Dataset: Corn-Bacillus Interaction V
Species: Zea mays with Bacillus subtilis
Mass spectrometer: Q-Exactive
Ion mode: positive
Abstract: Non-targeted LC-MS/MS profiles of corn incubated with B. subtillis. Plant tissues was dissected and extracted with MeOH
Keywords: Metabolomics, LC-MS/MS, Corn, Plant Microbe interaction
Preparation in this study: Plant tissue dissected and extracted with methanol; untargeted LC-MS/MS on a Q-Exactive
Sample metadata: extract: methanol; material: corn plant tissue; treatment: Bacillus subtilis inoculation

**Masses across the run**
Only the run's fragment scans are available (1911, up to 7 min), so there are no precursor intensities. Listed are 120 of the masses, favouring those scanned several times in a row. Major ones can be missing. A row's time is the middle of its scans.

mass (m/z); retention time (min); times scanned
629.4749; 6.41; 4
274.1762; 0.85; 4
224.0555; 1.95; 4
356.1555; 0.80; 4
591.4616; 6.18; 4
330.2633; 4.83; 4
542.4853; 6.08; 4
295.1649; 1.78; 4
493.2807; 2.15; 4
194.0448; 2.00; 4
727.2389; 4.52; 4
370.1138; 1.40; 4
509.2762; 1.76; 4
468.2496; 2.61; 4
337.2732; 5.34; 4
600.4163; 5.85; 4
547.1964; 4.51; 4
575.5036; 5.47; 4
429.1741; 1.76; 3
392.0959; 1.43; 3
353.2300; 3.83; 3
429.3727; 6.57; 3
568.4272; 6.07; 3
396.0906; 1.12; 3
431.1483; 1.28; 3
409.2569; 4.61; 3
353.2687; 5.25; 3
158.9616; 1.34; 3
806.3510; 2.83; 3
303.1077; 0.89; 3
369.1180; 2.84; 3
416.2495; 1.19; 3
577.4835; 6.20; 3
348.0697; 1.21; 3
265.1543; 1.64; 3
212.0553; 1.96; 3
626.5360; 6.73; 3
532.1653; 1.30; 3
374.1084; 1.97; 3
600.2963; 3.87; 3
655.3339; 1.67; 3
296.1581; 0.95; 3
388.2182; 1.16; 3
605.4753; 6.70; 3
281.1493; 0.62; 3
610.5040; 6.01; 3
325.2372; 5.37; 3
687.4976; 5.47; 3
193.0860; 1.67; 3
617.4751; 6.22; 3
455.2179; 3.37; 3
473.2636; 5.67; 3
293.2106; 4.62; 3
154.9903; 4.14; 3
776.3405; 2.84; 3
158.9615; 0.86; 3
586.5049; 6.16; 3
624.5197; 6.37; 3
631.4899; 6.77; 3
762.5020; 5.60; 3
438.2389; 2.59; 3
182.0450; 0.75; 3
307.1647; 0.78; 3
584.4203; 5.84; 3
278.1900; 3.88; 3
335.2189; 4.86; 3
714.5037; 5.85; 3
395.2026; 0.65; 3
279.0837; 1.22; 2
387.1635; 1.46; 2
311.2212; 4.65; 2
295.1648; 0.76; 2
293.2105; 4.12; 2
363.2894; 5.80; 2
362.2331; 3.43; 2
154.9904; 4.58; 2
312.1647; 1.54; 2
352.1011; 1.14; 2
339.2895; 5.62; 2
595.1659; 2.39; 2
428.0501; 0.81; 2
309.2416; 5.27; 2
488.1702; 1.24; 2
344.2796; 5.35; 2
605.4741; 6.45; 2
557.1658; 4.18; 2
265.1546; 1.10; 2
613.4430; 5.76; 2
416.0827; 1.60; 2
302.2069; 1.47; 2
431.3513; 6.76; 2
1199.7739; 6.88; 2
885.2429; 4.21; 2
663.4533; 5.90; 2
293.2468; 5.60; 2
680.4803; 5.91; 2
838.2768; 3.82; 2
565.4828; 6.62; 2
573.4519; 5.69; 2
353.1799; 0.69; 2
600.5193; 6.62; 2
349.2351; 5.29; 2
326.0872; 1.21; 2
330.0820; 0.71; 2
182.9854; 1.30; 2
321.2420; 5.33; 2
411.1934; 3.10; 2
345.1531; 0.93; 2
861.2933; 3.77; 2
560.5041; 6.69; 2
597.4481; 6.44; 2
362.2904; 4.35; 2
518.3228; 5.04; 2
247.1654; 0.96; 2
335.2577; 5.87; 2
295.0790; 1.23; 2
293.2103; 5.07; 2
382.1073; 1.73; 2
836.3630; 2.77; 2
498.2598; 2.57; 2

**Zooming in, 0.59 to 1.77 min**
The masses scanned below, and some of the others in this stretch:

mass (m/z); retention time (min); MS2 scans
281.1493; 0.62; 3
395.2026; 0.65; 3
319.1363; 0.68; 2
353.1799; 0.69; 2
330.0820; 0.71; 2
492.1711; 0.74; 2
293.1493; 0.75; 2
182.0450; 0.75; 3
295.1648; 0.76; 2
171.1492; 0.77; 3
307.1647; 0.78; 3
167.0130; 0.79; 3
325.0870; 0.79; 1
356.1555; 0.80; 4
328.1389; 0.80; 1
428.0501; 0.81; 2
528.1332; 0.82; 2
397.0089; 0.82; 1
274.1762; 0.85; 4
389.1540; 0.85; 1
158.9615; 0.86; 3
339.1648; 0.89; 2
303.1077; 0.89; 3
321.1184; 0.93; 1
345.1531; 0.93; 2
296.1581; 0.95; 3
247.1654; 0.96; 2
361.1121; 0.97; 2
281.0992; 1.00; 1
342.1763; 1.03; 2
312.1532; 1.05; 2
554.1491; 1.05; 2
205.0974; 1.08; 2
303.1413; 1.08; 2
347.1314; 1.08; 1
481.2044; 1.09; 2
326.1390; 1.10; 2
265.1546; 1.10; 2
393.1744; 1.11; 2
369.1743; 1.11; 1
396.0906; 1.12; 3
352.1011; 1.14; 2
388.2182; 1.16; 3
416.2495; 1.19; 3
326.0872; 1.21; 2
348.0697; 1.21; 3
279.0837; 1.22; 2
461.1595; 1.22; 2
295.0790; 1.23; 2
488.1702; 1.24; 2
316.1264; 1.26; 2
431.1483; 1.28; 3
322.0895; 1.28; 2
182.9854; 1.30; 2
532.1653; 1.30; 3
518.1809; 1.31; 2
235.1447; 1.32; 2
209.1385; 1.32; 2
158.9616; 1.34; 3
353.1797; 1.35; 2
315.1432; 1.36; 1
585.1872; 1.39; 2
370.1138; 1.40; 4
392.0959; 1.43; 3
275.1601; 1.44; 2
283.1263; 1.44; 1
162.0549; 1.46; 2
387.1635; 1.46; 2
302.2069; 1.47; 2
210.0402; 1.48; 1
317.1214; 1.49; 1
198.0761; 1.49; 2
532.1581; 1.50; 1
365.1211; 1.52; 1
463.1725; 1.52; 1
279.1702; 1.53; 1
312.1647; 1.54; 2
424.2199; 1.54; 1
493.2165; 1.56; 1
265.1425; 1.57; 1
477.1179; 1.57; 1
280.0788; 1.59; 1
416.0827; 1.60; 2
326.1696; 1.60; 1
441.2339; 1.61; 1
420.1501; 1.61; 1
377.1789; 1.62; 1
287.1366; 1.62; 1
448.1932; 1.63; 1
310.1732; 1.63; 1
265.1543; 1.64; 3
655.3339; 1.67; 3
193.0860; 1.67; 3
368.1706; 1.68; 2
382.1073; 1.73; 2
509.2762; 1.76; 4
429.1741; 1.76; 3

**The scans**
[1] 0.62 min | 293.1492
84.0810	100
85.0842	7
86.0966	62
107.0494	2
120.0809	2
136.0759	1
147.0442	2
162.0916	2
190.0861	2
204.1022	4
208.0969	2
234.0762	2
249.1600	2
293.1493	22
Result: Likely formula C15H20N2O4 ([M+H]+, ion C15H21N2O4+). (p = 0.78).
Peak assignments: 84.0810: C5H10N+; 86.0966: C5H12N+; 293.1493: C15H21N2O4+ (precursor)

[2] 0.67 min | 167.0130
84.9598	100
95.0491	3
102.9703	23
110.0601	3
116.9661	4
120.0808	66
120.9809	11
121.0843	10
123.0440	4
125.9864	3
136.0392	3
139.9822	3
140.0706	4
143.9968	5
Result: Reads as calcium adduct ion (CaC5H7N2O2+). (p = 0.86)

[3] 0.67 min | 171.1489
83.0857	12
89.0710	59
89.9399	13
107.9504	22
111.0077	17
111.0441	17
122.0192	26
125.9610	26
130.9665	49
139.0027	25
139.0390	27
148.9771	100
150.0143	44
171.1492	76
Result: Tentative composition C9H19N2O+. The call may need more than this one scan. Some main peaks are unassigned, so the spectrum may be mixed.

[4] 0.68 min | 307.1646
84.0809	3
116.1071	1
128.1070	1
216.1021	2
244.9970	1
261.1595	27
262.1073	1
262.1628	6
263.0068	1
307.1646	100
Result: Tentative composition C16H23N2O4+. This scan alone may not settle the call. (p = 0.68).
Peak assignments: 84.0809: C5H10N+; 128.1070: C7H14NO+; 216.1021: C13H14NO2+ loss of C3H9NO2; 261.1595: C15H21N2O2+ loss of CH2O2; 307.1646: C16H23N2O4+ (precursor)

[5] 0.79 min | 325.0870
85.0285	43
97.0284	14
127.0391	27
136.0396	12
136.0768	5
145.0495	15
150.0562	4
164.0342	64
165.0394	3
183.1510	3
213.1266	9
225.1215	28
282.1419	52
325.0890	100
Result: Low-mass fragments fit 136.0768 C8H10NO+, 85.0285 C4H5O2+. No formula scored well. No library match.

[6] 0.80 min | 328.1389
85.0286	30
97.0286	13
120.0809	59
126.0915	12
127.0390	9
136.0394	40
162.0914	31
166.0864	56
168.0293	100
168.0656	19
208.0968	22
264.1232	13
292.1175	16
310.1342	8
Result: Likely formula C15H21NO7 ([M+H]+, ion C15H22NO7+). (p = 0.86).
Peak assignments: 85.0286: C4H5O2+; 97.0286: C5H5O2+; 120.0809: C8H10N+; 126.0915: C7H12NO+; 127.0390: C6H7O3+; 136.0394: C7H6NO2+; 162.0914: C10H12NO+; 166.0864: C9H12NO2+; 168.0293: C7H6NO4+; 168.0656: C8H10NO3+; 208.0968: C11H14NO3+; 264.1232: C14H18NO4+ loss of CH2O2 + H2O; 292.1175: C15H18NO5+ loss of 2 H2O

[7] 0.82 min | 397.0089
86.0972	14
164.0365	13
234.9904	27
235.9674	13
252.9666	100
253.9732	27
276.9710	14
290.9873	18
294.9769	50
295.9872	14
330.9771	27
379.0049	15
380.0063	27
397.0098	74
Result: Low-mass fragments fit 86.0972 C5H12N+. No formula scored well. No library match.

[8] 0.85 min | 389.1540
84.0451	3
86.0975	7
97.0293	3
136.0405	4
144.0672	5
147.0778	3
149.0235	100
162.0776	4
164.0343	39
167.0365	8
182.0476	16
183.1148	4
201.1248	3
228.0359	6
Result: Low-mass fragments fit 86.0975 C5H12N+. Formula candidates: C16H25N2O9+, score 0.09. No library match.

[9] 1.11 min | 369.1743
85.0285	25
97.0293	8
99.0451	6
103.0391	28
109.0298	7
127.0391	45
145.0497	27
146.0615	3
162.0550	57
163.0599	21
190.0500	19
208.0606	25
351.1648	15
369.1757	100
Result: Losses from the precursor: H2O to 351.1648. Low-mass fragments fit 103.0391 C4H7O3+, 99.0451 C5H7O2+, 97.0293 C5H5O2+, 85.0285 C4H5O2+. Formula candidates: C14H26N4NaO6+, score 0.11. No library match.

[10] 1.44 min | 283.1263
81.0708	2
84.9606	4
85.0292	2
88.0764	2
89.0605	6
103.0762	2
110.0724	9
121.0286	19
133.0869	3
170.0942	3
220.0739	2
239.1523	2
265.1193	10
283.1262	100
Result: Low-mass fragments fit 103.0762 C5H11O2+, 89.0605 C4H9O2+, 88.0764 C4H10NO+, 85.0292 C4H5O2+, 81.0708 C6H9+. Commonly read as 89.0605 (polyethylene glycol unit), though other structures fit. No formula scored well. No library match.

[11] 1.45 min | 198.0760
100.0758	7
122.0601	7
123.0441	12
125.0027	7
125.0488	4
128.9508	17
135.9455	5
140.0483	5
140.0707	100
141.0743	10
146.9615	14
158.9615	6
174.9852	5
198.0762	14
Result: Likely formula C9H11NO4 ([M+H]+, ion C9H12NO4+). This scan alone may not settle the call. (p = 0.93).
Peak assignments: 100.0758: C5H10NO+ loss of C4H2O3; 122.0601: C7H8NO+ loss of C2H4O3; 123.0441: C7H7O2+ loss of C2H5NO2; 140.0707: C7H10NO2+ loss of C2H2O2; 198.0762: C9H12NO4+ (precursor)
Possible structures for C9H11NO4 [M+H]+ (probability): 2-hydroxy-N-(2-hydroxy-4-methoxyphenyl)acetamide, COc1ccc(NC(=O)CO)c(O)c1: 0.15; other: 0.85

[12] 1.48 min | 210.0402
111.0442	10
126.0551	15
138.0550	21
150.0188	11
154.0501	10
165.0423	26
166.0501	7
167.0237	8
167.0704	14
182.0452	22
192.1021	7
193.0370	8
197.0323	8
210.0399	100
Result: Composition C9H8NO5+; not identified further. This scan alone may not settle the call. (p = 0.98).
Peak assignments: 111.0442: C6H7O2+ loss of C3HNO3; 126.0551: C6H8NO2+ loss of C3O3; 138.0550: C7H8NO2+ loss of C2O3; 150.0188: C7H4NO3+ loss of C2H4O2; 154.0501: C7H8NO3+ loss of C2O2; 165.0423: C8H7NO3+•; 166.0501: C8H8NO3+ loss of CO2; 182.0452: C8H8NO4+ loss of CO; 193.0370: C9H7NO4+•; 197.0323: C8H7NO5+•; 210.0399: C9H8NO5+ (precursor)

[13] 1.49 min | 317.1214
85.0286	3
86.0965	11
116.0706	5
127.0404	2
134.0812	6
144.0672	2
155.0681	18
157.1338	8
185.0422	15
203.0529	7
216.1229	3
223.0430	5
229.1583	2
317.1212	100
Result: Losses from the precursor: C6H10O5 to 155.0681. Low-mass fragments fit 134.0812 C5H12NO3+, 116.0706 C5H10NO2+, 86.0965 C5H12N+, 85.0286 C4H5O2+. Commonly read as 86.0965 (leucine or isoleucine immonium), though other structures fit. No formula scored well. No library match.

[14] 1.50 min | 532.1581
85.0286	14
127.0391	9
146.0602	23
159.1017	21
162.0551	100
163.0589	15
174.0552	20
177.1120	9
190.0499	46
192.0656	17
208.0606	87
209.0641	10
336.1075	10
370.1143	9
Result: Low-mass fragments fit 85.0286 C4H5O2+. Formula candidates: C29H26NO9+, score 0.10. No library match.

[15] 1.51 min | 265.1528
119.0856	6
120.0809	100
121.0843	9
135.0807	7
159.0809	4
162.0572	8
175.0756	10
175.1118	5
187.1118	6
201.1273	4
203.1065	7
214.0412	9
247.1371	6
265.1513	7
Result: Likely Phenylalanylvaline, CC(C)C(NC(=O)C(N)Cc1ccccc1)C(=O)O or a close isomer (C14H20N2O3, [M+H]+). This scan alone may not settle the call. (p = 0.73).
Peak assignments: 119.0856: C9H11+; 120.0809: C8H10N+; 135.0807: C9H11O+; 159.0809: C11H11O+; 175.0756: C11H11O2+ loss of C3H10N2O; 175.1118: C12H15O+ loss of C2H6N2O2; 187.1118: C13H15O+ loss of CH6N2O2; 203.1065: C13H15O2+ loss of CH6N2O

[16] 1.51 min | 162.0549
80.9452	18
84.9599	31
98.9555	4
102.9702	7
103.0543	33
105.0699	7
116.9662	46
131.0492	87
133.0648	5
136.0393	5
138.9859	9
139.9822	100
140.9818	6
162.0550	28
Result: Tentative composition C9H8NO2+. May be an in-source fragment. Some main peaks are unassigned, so the spectrum may be mixed.

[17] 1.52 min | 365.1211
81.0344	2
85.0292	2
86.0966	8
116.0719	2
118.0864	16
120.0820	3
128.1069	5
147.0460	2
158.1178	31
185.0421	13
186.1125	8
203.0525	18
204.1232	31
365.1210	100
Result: Low-mass fragments fit 118.0864 C5H12NO2+, 86.0966 C5H12N+, 85.0292 C4H5O2+, 81.0344 C5H5O+. Commonly read as 86.0966 (leucine or isoleucine immonium), though other structures fit. No formula scored well. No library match.

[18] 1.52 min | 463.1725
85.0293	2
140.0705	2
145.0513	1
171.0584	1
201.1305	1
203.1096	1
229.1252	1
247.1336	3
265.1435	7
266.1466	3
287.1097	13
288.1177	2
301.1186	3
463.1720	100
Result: Losses from the precursor: C6H10O5 to 301.1186. Low-mass fragments fit 85.0293 C4H5O2+. No formula scored well. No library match.

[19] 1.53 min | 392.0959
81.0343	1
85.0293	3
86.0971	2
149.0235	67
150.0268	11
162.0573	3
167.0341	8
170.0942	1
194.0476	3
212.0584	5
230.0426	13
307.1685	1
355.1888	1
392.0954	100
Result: Likely formula C16H19NO9 ([M+Na]+, ion C16H19NNaO9+). Another ion of the same compound would help confirm this. (p = 0.93).
Peak assignments: 85.0293: C4H5O2+; 149.0235: C8H5O3+; 167.0341: C8H7O4+; 230.0426: C10H9NNaO4+; 392.0954: C16H19NNaO9+ (precursor)

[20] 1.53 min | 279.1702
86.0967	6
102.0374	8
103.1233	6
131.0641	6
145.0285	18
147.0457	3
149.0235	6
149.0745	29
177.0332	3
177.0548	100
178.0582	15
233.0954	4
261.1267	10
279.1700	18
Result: [M+H]+ of C15H22N2O3; best candidate, uncertain: Feruloylcadaverine, COc1cc(C=CC(=O)NCCCCCN)ccc1O. (p = 0.55).
Peak assignments: 86.0967: C5H12N+; 103.1233: C5H15N2+; 145.0285: C9H5O2+; 149.0235: C8H5O3+; 177.0548: C10H9O3+; 279.1700: C15H23N2O3+ (precursor)
Possible structures for C15H22N2O3 [M+H]+ (probability): Feruloylcadaverine, COc1cc(C=CC(=O)NCCCCCN)ccc1O: 0.55; other: 0.45

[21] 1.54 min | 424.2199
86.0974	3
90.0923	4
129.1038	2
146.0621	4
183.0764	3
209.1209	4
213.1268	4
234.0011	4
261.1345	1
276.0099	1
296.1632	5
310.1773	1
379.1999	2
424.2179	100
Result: Losses from the precursor: CH3NO to 379.1999. Low-mass fragments fit 90.0923 C4H12NO+, 86.0974 C5H12N+. Commonly read as 86.0974 (leucine or isoleucine immonium), though other structures fit. No formula scored well. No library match.

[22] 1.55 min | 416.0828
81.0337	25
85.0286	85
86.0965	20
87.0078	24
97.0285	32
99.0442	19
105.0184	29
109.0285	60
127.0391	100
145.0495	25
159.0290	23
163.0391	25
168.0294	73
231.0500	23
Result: Likely formula C16H17NO12 ([M+H]+, ion C16H18NO12+). (p = 0.80).
Peak assignments: 81.0337: C5H5O+; 85.0286: C4H5O2+; 86.0965: C5H12N+; 87.0078: C3H3O3+; 97.0285: C5H5O2+; 99.0442: C5H7O2+; 105.0184: C3H5O4+; 109.0285: C6H5O2+; 127.0391: C6H7O3+; 145.0495: C6H9O4+; 159.0290: C6H7O5+; 163.0391: C9H7O3+; 168.0294: C7H6NO4+; 231.0500: C9H11O7+

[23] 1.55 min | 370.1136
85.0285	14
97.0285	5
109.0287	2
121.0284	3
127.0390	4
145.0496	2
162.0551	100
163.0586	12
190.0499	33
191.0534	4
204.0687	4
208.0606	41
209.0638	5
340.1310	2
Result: Appears at about the same time as scan 19, and together they fit one molecule, C16H19NO9, as [M+Na]+ there and [M+H]+ here. So this ion is probably C16H20NO9+.
Peak assignments: 85.0285: C4H5O2+; 97.0285: C5H5O2+; 127.0390: C6H7O3+; 162.0551: C9H8NO2+; 190.0499: C10H8NO3+; 208.0606: C10H10NO4+
Possible structures for C16H19NO9 [M+H]+ (probability): 7-hydroxy-2-oxindole-3-acetic acid beta-glucoside, O=C(O)CC1C(=O)Nc2c(OC3OC(CO)C(O)C(O)C3O)cccc21: 0.15; other: 0.85

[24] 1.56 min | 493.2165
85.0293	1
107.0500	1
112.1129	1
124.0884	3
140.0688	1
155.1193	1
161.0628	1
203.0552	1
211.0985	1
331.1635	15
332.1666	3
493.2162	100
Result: Losses from the precursor: C6H10O5 to 331.1635. Low-mass fragments fit 85.0293 C4H5O2+. No formula scored well. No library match.

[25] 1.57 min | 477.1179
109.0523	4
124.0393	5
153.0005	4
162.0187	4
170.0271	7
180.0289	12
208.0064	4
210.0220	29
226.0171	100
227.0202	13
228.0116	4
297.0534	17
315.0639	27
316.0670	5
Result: Likely formula C18H24N2O11S ([M+H]+, ion C18H25N2O11S+). (p = 0.74).
Peak assignments: 124.0393: C6H6NO2+; 170.0271: C7H8NO2S+; 180.0289: C8H6NO4+; 210.0220: C9H8NO3S+; 226.0171: C9H8NO4S+; 297.0534: C12H13N2O5S+; 315.0639: C12H15N2O6S+

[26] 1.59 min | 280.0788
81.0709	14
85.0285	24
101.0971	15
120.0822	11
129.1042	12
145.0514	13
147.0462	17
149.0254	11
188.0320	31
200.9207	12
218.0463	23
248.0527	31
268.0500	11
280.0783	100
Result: Tentative composition C11H15NNaO6+. (p = 0.59).
Peak assignments: 81.0709: C6H9+; 85.0285: C4H5O2+; 101.0971: C6H13O+; 145.0514: C9H7NO+•; 188.0320: C8H7NNaO3+ loss of C3H8O3; 248.0527: C10H11NNaO5+ loss of CH4O; 280.0783: C11H15NNaO6+ (precursor)

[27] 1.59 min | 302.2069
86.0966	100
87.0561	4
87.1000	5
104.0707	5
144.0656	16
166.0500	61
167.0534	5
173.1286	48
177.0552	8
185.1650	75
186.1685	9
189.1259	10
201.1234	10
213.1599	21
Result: Tentative composition C14H28N3O4+. The call may need more than this one scan. (p = 0.55).
Peak assignments: 86.0966: C5H12N+; 87.0561: C3H7N2O+; 104.0707: C4H10NO2+; 144.0656: C6H10NO3+; 166.0500: C8H8NO3+; 173.1286: C8H17N2O2+; 185.1650: C10H21N2O+; 189.1259: C11H15N3+•; 201.1234: C9H17N2O3+; 213.1599: C11H21N2O2+ loss of C3H7NO2

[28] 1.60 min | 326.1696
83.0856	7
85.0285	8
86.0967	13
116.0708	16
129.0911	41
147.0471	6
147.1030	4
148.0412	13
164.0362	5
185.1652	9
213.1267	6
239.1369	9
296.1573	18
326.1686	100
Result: Low-mass fragments fit 116.0708 C5H10NO2+, 86.0967 C5H12N+, 85.0285 C4H5O2+, 83.0856 C6H11+. Commonly read as 86.0967 (leucine or isoleucine immonium), though other structures fit. No formula scored well. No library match.

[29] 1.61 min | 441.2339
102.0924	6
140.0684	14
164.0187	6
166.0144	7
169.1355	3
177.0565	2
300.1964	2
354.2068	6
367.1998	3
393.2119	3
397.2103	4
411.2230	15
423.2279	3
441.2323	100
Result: Losses from the precursor: CH2O to 411.2230. Low-mass fragments fit 102.0924 C5H12NO+. No formula scored well. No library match.

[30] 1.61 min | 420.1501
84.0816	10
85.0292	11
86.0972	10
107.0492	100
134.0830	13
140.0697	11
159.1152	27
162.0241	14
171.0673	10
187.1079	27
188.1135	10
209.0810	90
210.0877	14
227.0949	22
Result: Composition C17H26NO11+; not identified further. This scan alone may not settle the call. (p = 0.95).
Peak assignments: 85.0292: C4H5O2+; 107.0492: C7H7O+; 171.0673: C11H9NO+•; 209.0810: C11H13O4+; 210.0877: C11H14O4+•; 227.0949: C14H13NO2+•

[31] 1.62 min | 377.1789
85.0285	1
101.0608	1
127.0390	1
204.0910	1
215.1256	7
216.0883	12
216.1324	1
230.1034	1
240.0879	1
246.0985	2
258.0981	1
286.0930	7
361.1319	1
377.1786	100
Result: Tentative composition C15H30NaO9+. This scan alone may not settle the call.

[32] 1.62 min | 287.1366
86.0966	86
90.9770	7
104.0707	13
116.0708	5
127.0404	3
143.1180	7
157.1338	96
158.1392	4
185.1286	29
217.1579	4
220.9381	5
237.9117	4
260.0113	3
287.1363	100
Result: Elutes with scan 15, and together they fit one molecule, C14H20N2O3, as [M+H]+ there and [M+Na]+ here. Without that clue: [M+Na]+ of C14H20N2O3; best candidate, uncertain: Propacetamol, CCN(CC)CC(=O)Oc1ccc(NC(C)=O)cc1. This scan alone may not settle the call. (p = 0.53).
Peak assignments: 86.0966: C5H12N+; 104.0707: C4H10NO2+; 116.0708: C5H10NO2+; 143.1180: C7H15N2O+; 157.1338: C8H17N2O+; 185.1286: C9H17N2O2+; 287.1363: C14H20N2NaO3+ (precursor)
Possible structures for C14H20N2O3 [M+Na]+ (probability): Propacetamol, CCN(CC)CC(=O)Oc1ccc(NC(C)=O)cc1: 0.53; other: 0.47

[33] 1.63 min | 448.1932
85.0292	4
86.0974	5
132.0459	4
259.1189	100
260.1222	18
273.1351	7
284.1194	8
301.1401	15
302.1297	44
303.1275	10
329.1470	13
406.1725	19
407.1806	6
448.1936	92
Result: [M+H]+ of C19H25N7O6; best candidate, uncertain: NC1=NC2NCC(CNc3ccc(C(=O)NC(CCC(=O)O)C(=O)O)cc3)NC2C(=O)N1. (p = 0.54). Likely class: Carboxylic acids and derivatives. This scan alone may not settle the call.
Peak assignments: 85.0292: C4H5O2+; 86.0974: C5H12N+; 302.1297: C17H14N6+•; 329.1470: C13H21N4O6+; 406.1725: C18H24N5O6+ loss of CH2N2; 448.1936: C19H26N7O6+ (precursor)
Possible structures for C19H25N7O6 [M+H]+ (probability): NC1=NC2NCC(CNc3ccc(C(=O)NC(CCC(=O)O)C(=O)O)cc3)NC2C(=O)N1: 0.54; other: 0.46

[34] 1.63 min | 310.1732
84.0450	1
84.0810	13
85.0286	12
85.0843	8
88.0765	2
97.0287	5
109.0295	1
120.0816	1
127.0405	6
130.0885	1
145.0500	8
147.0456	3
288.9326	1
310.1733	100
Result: Low-mass fragments fit 109.0295 C6H5O2+, 88.0765 C4H10NO+, 85.0286 C4H5O2+, 84.0810 C5H10N+, 84.0450 C4H6NO+. Commonly read as 84.0810 (lysine or pipecolate immonium), though other structures fit. No formula scored well. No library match.

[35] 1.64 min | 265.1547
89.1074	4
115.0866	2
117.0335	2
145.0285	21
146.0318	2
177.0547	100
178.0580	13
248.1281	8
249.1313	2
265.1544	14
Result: C14H20N2O3, seen as [M+H]+. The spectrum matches Feruloylputrescine, COc1cc(C=CC(=O)NCCCCN)ccc1O (MSI level 2). Regioisomers cannot be ruled out by MS2.
Peak assignments: 89.1074: C4H13N2+ (*NCCCCN); 115.0866: C5H11N2O+ (*C(=O)NCCCCN); 117.0335: C8H5O+; 145.0285: C9H5O2+; 177.0547: C10H9O3+ feruloyl acylium; 248.1281: C14H18NO3+ loss of NH3; 265.1544: C14H21N2O3+ (precursor)

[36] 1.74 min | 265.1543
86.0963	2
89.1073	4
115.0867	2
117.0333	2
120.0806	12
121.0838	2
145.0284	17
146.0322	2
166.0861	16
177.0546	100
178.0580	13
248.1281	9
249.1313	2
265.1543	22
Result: Tentative: Feruloylputrescine (C14H20N2O3, [M+H]+), COc1cc(C=CC(=O)NCCCCN)ccc1O, or a close isomer.
Peak assignments: 89.1073: C4H13N2+; 115.0867: C5H11N2O+; 117.0333: C8H5O+; 145.0284: C9H5O2+; 177.0546: C10H9O3+ loss of C4H12N2; 248.1281: C14H18NO3+ loss of NH3; 265.1543: C14H21N2O3+ (precursor)

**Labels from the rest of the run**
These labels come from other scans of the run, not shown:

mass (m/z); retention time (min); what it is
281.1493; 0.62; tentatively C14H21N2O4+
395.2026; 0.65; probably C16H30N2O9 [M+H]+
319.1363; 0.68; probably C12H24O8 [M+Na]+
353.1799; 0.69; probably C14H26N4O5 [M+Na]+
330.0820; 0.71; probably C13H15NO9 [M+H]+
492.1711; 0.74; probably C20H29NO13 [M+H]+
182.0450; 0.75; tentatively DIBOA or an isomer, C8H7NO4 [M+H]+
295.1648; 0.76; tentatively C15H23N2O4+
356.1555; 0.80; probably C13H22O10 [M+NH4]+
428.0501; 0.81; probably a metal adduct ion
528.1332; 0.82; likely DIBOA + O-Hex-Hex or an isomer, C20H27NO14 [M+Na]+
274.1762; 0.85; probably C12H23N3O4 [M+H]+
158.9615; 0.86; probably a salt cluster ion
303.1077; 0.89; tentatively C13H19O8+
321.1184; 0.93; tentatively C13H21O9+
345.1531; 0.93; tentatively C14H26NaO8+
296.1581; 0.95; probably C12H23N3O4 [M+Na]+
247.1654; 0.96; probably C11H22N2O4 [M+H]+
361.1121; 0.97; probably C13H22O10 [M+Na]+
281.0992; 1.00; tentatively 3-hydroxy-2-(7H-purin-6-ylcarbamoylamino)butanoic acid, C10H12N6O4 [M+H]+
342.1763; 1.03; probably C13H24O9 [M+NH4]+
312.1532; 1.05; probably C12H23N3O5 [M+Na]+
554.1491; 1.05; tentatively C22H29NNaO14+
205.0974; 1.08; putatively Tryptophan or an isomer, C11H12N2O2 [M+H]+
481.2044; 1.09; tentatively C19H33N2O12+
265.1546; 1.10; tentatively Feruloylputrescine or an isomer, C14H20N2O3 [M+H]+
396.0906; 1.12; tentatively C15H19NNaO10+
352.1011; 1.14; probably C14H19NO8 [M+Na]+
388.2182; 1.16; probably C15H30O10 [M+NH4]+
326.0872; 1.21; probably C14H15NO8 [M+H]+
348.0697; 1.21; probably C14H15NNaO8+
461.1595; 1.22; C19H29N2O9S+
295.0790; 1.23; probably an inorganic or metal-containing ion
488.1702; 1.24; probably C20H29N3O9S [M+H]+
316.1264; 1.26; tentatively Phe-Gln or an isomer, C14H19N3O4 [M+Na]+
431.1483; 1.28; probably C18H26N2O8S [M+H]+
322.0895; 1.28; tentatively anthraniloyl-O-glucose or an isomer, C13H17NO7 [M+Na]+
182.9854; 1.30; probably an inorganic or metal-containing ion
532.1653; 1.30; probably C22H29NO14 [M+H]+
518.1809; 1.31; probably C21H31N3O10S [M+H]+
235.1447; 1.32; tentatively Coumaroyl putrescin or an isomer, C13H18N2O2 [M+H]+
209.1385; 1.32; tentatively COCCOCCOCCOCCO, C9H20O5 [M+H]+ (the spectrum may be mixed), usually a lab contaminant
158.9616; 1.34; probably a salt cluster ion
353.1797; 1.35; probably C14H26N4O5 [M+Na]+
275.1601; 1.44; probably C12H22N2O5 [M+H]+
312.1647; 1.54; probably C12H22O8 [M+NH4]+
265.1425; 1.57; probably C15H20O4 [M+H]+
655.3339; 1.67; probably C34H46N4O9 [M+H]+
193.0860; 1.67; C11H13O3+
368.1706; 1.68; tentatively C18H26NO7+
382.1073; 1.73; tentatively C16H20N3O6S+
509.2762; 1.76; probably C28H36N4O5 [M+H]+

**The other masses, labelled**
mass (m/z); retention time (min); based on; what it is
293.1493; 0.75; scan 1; probably C15H20N2O4 [M+H]+
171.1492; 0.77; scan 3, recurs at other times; tentatively C9H19N2O+ (the spectrum may be mixed) (perhaps background, or a peak's tail)
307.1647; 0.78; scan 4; tentatively C16H23N2O4+
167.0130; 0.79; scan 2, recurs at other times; probably a calcium adduct ion (perhaps background, or a peak's tail)
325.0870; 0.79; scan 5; unassigned
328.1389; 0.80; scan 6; probably C15H21NO7 [M+H]+
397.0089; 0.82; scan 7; unassigned
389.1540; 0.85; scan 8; unassigned
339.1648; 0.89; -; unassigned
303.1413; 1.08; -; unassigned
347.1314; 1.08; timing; probably [M+Na]+ of the molecule that gives 342.1763 (C13H24O9)
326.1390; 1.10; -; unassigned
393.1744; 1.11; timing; probably [M+Na]+ of the molecule that gives 388.2182 (C15H30O10)
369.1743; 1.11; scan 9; unassigned
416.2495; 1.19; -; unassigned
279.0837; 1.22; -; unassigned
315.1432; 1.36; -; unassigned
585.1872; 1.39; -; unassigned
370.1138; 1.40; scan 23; probably C16H19NO9 [M+H]+
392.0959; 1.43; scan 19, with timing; probably [M+Na]+ of the molecule that gives 370.1138 (C16H19NO9)
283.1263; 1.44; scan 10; unassigned
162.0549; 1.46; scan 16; tentatively C9H8NO2+ (the spectrum may be mixed)
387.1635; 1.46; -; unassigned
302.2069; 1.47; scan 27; tentatively C14H28N3O4+
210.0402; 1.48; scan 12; probably C9H8NO5+
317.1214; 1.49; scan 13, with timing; probably [M+Na]+ of the molecule that gives 312.1647 (C12H22O8)
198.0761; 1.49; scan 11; probably C9H11NO4 [M+H]+
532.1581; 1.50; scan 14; unassigned
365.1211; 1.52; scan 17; unassigned
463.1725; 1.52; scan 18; unassigned
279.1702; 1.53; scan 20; tentatively Feruloylcadaverine, C15H22N2O3 [M+H]+
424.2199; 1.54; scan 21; unassigned
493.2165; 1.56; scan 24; unassigned
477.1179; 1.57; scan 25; probably C18H24N2O11S [M+H]+
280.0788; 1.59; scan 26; tentatively C11H15NNaO6+
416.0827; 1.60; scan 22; probably C16H17NO12 [M+H]+
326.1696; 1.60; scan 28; unassigned
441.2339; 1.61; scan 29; unassigned
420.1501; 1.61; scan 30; probably C17H26NO11+
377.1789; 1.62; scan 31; tentatively C15H30NaO9+
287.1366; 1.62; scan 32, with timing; tentatively Propacetamol, C14H20N2O3 [M+Na]+, though it may just be [M+Na]+ of the molecule that gives 265.1543 (likely Phenylalanylvaline or an isomer)
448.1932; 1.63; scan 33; tentatively NC1=NC2NCC(CNc3ccc(C(=O)NC(CCC(=O)O)C(=O)O)cc3)NC2C(=O)N1, C19H25N7O6 [M+H]+
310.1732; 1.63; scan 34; unassigned
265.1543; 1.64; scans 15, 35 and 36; likely Phenylalanylvaline or an isomer, C14H20N2O3 [M+H]+
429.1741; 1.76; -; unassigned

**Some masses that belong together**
- At 1.03 min, 2 masses probably come from one molecule, C13H24O9: 342.1763 [M+NH4]+ and 347.1314 [M+Na]+.
- At 1.16 min, 2 masses probably come from one molecule, C15H30O10: 388.2182 [M+NH4]+ and 393.1744 [M+Na]+.
- At 1.40 min, 2 masses probably come from one molecule, C16H19NO9: 370.1138 [M+H]+ and 392.0959 [M+Na]+.
- At 1.54 min, 2 masses probably come from one molecule, C12H22O8: 312.1647 [M+NH4]+ and 317.1214 [M+Na]+.